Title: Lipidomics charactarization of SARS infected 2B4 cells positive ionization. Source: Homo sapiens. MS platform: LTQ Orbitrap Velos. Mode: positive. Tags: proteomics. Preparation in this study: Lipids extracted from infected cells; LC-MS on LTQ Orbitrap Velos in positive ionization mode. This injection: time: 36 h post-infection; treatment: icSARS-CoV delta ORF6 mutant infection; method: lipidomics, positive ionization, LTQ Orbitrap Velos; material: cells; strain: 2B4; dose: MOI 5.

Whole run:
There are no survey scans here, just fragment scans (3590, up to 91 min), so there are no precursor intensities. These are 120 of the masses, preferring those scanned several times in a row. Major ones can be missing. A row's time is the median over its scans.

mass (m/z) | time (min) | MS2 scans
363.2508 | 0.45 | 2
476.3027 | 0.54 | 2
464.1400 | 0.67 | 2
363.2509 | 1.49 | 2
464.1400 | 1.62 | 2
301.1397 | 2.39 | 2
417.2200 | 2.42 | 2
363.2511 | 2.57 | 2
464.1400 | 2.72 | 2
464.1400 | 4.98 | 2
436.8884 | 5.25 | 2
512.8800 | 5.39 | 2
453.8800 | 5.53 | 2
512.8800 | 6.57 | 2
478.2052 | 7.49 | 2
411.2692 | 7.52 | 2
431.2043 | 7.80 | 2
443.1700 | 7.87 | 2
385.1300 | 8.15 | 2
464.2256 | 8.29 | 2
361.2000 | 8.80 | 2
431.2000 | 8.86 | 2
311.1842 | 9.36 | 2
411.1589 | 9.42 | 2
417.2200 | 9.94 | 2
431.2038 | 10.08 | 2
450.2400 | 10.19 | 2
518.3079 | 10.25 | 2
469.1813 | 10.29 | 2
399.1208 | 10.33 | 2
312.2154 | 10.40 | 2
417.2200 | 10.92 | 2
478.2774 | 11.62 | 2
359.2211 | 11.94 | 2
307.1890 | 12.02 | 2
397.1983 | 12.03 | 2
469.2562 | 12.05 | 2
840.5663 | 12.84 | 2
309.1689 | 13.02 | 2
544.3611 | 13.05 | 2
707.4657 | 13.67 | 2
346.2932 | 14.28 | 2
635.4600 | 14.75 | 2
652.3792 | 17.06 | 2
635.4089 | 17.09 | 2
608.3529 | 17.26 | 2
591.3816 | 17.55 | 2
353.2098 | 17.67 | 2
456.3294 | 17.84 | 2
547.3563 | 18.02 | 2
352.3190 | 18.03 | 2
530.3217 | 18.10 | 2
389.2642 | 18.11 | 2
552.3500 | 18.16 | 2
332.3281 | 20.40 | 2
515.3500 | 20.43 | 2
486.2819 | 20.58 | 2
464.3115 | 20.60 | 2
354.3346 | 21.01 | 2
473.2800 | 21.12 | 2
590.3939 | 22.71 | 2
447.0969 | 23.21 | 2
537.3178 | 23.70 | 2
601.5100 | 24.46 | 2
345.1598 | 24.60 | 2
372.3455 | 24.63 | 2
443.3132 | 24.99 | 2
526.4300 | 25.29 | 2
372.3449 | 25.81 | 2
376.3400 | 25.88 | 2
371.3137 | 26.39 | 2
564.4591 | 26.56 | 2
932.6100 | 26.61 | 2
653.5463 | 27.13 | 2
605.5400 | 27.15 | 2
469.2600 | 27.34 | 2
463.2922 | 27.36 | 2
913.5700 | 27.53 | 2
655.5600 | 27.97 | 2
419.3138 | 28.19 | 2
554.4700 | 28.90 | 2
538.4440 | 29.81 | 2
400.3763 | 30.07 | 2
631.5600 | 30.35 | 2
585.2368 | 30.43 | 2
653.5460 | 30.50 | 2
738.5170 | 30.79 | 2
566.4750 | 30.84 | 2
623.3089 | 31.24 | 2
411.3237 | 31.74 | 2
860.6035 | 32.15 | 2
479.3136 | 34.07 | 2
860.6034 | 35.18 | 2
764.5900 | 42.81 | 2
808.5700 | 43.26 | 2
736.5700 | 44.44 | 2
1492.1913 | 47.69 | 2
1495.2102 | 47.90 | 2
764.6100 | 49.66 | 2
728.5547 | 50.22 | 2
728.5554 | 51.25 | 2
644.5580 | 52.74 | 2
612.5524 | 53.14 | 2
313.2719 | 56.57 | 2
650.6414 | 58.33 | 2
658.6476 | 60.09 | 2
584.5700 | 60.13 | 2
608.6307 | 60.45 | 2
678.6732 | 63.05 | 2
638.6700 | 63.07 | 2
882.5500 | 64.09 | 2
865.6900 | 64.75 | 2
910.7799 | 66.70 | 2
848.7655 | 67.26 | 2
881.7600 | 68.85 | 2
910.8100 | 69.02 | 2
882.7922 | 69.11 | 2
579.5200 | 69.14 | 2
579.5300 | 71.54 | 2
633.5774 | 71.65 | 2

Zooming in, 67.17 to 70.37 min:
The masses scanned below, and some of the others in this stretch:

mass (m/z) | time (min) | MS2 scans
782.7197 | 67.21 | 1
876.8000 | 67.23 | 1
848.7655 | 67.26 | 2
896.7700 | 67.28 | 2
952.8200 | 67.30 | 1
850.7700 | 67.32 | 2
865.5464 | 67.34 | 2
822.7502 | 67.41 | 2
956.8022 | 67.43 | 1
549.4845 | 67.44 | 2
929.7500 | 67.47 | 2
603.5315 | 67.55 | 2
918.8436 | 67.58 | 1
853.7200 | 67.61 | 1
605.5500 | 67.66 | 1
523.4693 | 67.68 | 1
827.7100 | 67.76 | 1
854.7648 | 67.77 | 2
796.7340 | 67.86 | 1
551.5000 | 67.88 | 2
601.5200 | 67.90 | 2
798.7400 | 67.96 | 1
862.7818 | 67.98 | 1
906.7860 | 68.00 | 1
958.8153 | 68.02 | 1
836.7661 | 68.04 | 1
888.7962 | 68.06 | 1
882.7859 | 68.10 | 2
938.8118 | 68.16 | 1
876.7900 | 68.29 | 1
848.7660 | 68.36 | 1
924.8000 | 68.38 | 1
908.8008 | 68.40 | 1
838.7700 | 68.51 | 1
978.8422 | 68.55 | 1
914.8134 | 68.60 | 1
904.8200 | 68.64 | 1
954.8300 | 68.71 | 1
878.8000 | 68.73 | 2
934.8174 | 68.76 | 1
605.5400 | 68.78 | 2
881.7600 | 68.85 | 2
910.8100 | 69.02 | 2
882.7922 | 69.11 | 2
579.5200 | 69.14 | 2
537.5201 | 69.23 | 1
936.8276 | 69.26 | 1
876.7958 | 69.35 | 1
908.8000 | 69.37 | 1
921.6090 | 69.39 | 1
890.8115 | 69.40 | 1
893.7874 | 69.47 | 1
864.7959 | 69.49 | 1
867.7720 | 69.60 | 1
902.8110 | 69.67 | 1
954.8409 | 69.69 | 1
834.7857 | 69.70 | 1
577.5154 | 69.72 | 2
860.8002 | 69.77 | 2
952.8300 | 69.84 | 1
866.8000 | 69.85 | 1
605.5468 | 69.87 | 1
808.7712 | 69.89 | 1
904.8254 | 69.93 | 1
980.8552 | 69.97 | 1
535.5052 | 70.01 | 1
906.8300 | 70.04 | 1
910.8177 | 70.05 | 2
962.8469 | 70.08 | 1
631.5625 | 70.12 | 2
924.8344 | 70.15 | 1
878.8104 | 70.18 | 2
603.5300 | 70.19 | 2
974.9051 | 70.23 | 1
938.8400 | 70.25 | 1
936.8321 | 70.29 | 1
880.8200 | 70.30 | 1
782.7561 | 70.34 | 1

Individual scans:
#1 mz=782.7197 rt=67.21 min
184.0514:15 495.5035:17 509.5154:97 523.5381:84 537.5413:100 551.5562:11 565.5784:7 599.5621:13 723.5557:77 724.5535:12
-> Ion formula C48H96NO6+; adduct and structure open. This scan alone may not settle the call.

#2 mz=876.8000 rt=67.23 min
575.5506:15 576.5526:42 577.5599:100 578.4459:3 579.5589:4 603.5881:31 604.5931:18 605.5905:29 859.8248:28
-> Ion formula C55H106NO6+; adduct and structure open. This scan alone may not settle the call.

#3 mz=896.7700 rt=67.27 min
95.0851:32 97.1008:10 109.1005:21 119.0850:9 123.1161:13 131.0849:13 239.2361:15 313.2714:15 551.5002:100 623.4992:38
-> C57H102NO6+; most likely C57H98O6 as [M+NH4]+. No structure assigned. Class: Glycerolipids.
Annotated peaks:
- 623.4992 C41H67O4+
- 551.5002 C35H67O4+
- 313.2714 C19H37O3+
- 239.2361 C16H31O+
- 131.0849 C10H11+
- 123.1161 C9H15+
- 119.0850 C9H11+
- 109.1005 C8H13+
- 97.1008 C7H13+
- 95.0851 C7H11+

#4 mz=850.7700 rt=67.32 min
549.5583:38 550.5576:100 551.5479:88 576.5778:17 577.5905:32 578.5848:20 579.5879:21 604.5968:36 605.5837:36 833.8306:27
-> Ion formula probably C53H102NO6+. What was isolated is the M+2 isotope of that ion.

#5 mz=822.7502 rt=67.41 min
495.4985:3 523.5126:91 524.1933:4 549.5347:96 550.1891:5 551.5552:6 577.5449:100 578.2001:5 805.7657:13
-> Ion formula C51H100NO6+; adduct and structure open. This scan alone may not settle the call.

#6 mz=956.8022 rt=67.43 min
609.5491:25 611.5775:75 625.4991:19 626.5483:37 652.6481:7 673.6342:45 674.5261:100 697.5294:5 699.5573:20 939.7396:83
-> Ion formula probably C63H106NO5+. This scan alone may not settle the call.
Annotated peaks:
- 699.5573 C47H73NO3+•
- 674.5261 C45H70O4+•
- 673.6342 C44H83NO3+•
- 626.5483 C41H72NO3+

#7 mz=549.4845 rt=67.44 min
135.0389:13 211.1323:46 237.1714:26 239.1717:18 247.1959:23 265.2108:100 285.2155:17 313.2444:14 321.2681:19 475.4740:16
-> Ion formula probably C35H65O4+. This scan alone may not settle the call.

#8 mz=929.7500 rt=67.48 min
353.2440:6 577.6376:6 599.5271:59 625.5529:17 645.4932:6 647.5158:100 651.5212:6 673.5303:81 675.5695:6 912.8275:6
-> Ion formula C59H102NaO6+; adduct and structure open. This scan alone may not settle the call.

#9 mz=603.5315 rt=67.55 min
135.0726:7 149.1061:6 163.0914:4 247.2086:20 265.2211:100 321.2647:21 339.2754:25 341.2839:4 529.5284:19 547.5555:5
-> Ion formula probably C39H71O4+. This scan alone may not settle the call. Some main peaks are unassigned, so the spectrum may be mixed.

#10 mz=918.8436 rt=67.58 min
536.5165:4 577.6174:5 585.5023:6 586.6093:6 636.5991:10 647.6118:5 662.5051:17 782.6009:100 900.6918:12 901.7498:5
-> Ion formula probably C58H112NO6+. Some main peaks are unassigned, so the spectrum may be mixed.

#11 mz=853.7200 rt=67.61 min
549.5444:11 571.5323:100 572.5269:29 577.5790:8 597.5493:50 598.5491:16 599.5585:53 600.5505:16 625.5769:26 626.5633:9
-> Ion formula C53H98NaO6+; adduct and structure open. This scan alone may not settle the call.

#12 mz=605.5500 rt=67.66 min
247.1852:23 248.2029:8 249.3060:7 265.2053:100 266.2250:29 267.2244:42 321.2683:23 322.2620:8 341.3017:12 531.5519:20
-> Ion formula probably C39H73O4+. This scan alone may not settle the call.

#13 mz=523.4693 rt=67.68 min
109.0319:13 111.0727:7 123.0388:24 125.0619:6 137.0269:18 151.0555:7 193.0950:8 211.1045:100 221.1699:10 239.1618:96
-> Ion formula C33H63O4+; adduct and structure open. This scan alone may not settle the call.

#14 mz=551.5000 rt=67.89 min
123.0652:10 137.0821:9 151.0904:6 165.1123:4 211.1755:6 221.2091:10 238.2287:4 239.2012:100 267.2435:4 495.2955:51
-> Ion formula C35H67O4+; adduct and structure open. This scan alone may not settle the call.

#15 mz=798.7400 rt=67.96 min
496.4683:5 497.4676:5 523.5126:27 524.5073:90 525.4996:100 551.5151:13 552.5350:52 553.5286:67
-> Ion formula probably C49H98NO6+. What was isolated is the M+2 isotope of that ion.

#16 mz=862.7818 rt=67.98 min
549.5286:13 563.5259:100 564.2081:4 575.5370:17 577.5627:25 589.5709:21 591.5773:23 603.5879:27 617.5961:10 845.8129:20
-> Ion formula C54H104NO6+; adduct and structure open. This scan alone may not settle the call.

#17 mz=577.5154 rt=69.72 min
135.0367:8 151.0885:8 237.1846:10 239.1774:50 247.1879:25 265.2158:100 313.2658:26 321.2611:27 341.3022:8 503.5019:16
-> Ion formula probably C37H69O4+.
Annotated peaks:
- 341.3022 C21H41O3+
- 265.2158 C17H29O2+
- 239.1774 C18H23+
- 237.1846 C15H25O2+

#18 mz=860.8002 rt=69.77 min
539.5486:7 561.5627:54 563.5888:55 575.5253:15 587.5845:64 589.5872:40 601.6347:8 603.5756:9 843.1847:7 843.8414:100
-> Ion formula probably C55H106NO5+. This scan alone may not settle the call.

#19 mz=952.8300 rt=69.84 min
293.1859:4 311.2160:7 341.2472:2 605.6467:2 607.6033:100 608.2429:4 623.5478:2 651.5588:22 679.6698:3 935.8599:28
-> Ion formula C61H110NO6+; adduct and structure open. Class: Glycerolipids. This scan alone may not settle the call.
Annotated peaks:
- 607.6033 C43H77N+•

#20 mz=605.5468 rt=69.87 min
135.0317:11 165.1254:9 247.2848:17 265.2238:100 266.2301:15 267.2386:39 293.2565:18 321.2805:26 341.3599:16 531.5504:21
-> Ion formula C39H73O4+; adduct and structure open. This scan alone may not settle the call.

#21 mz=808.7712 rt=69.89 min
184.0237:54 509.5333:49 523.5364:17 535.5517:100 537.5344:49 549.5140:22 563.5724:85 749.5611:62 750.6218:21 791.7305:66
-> Ion formula probably C51H102NO5+.

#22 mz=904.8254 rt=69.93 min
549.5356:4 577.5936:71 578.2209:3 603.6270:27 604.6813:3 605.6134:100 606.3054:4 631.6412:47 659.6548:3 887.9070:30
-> Ion formula probably C57H110NO6+. This scan alone may not settle the call.

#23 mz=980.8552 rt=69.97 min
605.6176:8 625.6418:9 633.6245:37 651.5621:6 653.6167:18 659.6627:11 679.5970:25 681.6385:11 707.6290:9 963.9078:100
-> Ion formula probably C63H114NO6+. This scan alone may not settle the call.

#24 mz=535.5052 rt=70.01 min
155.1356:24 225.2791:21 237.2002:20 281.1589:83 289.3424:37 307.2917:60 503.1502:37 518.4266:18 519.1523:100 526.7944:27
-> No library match. No confident formula.

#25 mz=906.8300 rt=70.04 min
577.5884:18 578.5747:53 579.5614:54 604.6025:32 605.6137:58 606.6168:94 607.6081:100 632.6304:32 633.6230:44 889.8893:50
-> Ion formula probably C57H110NO6+. What was isolated is the M+2 isotope of that ion.

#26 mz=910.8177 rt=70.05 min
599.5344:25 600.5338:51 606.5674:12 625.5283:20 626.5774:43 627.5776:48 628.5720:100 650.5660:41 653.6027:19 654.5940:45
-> Ion formula probably C59H108NO5+. This scan alone may not settle the call.

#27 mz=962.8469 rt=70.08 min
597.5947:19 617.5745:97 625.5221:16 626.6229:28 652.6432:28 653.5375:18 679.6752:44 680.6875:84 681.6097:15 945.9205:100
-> Ion formula probably C63H112NO5+. Another ion of the same compound would help confirm this.

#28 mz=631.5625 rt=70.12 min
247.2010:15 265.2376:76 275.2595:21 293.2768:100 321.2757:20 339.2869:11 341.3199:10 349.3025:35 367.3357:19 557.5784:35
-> Ion formula C41H75O4+; adduct and structure open. This scan alone may not settle the call. Some main peaks are unassigned, so the spectrum may be mixed.

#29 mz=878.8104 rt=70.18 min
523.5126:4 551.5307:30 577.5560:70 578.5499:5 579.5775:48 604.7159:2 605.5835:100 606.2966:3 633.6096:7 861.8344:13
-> Ion formula probably C55H108NO6+. This scan alone may not settle the call.

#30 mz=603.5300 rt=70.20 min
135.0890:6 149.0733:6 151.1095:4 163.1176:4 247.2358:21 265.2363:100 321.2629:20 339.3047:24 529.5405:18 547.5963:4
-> Ion formula C39H71O4+; adduct and structure open. This scan alone may not settle the call. Some main peaks are unassigned, so the spectrum may be mixed.

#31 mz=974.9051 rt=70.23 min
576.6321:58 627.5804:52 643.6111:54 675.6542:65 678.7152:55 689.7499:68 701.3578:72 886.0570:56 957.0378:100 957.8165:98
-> Ion formula probably C62H120NO6+.

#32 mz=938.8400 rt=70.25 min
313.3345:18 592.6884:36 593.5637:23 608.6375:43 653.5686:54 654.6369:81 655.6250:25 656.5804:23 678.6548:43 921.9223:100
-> Ion formula probably C61H110NO5+. What was isolated is the M+2 isotope of that ion.

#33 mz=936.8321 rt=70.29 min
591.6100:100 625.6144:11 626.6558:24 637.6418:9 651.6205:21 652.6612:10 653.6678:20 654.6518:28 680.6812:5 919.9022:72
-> Ion formula probably C61H110NO5+. This scan alone may not settle the call.

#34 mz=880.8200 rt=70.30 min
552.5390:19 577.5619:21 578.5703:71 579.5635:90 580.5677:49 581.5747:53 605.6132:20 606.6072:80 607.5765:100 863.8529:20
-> Ion formula probably C55H108NO6+. What was isolated is the M+2 isotope of that ion.

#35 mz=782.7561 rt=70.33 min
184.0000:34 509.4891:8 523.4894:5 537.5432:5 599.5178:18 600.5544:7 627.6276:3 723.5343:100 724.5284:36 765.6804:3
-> Ion formula probably C49H100NO5+. Some main peaks are unassigned, so the spectrum may be mixed.

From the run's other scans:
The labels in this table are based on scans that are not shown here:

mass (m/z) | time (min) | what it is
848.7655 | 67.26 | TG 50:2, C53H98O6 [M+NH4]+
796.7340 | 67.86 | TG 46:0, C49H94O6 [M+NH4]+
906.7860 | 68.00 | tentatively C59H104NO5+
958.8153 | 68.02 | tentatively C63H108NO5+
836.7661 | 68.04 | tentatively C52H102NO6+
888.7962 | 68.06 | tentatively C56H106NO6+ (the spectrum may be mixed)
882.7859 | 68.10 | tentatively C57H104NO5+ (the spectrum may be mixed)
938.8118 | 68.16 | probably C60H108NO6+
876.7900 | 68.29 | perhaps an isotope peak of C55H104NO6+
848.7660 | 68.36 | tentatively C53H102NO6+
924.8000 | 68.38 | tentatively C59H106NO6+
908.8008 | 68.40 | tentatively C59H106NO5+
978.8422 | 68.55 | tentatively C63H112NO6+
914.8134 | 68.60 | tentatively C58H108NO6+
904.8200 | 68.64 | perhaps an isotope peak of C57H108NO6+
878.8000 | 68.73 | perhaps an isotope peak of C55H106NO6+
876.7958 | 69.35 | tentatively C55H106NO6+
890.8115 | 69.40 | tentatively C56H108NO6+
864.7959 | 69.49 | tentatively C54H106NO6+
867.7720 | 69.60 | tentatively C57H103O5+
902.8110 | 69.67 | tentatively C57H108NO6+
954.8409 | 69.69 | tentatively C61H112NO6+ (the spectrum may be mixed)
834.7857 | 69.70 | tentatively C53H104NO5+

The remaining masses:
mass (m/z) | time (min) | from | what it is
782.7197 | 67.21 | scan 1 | probably C48H96NO6+
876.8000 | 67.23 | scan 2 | probably C55H106NO6+
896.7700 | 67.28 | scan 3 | probably C57H98O6 [M+NH4]+
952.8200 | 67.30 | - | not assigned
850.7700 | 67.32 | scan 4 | perhaps an isotope peak of C53H102NO6+
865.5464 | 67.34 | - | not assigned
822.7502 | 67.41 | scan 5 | probably C51H100NO6+
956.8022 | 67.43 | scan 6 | tentatively C63H106NO5+
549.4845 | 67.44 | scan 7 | tentatively C35H65O4+
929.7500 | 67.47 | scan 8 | probably C59H102NaO6+
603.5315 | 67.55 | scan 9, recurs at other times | tentatively C39H71O4+ (the spectrum may be mixed) (perhaps background, or a peak's tail)
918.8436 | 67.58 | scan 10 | tentatively C58H112NO6+ (the spectrum may be mixed)
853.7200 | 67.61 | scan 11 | probably C53H98NaO6+
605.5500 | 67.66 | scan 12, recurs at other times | tentatively C39H73O4+ (perhaps background, or a peak's tail)
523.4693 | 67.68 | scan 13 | probably C33H63O4+
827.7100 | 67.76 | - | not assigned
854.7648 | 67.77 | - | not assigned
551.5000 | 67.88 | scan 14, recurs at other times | probably C35H67O4+ (perhaps background, or a peak's tail)
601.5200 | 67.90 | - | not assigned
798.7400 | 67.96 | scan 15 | perhaps an isotope peak of C49H98NO6+
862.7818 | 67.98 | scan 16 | probably C54H104NO6+
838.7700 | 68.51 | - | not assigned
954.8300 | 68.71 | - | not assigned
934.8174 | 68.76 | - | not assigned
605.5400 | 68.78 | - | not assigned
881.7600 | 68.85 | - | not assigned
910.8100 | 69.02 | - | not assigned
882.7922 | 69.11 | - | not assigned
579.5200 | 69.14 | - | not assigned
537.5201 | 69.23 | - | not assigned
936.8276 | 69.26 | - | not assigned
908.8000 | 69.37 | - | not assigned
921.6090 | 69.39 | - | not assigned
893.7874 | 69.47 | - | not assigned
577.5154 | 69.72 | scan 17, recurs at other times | tentatively C37H69O4+ (perhaps background, or a peak's tail)
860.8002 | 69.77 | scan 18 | tentatively C55H106NO5+
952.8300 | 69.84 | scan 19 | probably C61H110NO6+
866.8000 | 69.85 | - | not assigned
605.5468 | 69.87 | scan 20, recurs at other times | probably C39H73O4+ (perhaps background, or a peak's tail)
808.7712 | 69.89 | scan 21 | tentatively C51H102NO5+
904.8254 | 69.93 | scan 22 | tentatively C57H110NO6+
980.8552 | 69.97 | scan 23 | tentatively C63H114NO6+
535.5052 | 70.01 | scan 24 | not assigned
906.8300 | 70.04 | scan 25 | perhaps an isotope peak of C57H110NO6+
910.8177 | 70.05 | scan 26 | tentatively C59H108NO5+
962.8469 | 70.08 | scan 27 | tentatively C63H112NO5+
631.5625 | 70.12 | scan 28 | probably C41H75O4+ (the spectrum may be mixed)
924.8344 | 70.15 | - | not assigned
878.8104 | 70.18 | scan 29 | tentatively C55H108NO6+
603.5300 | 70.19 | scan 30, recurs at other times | probably C39H71O4+ (the spectrum may be mixed) (perhaps background, or a peak's tail)
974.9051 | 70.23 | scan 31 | tentatively C62H120NO6+
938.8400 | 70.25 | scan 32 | perhaps an isotope peak of C61H110NO5+
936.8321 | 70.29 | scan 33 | tentatively C61H110NO5+
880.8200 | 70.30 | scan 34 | perhaps an isotope peak of C55H108NO6+
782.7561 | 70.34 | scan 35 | tentatively C49H100NO5+ (the spectrum may be mixed)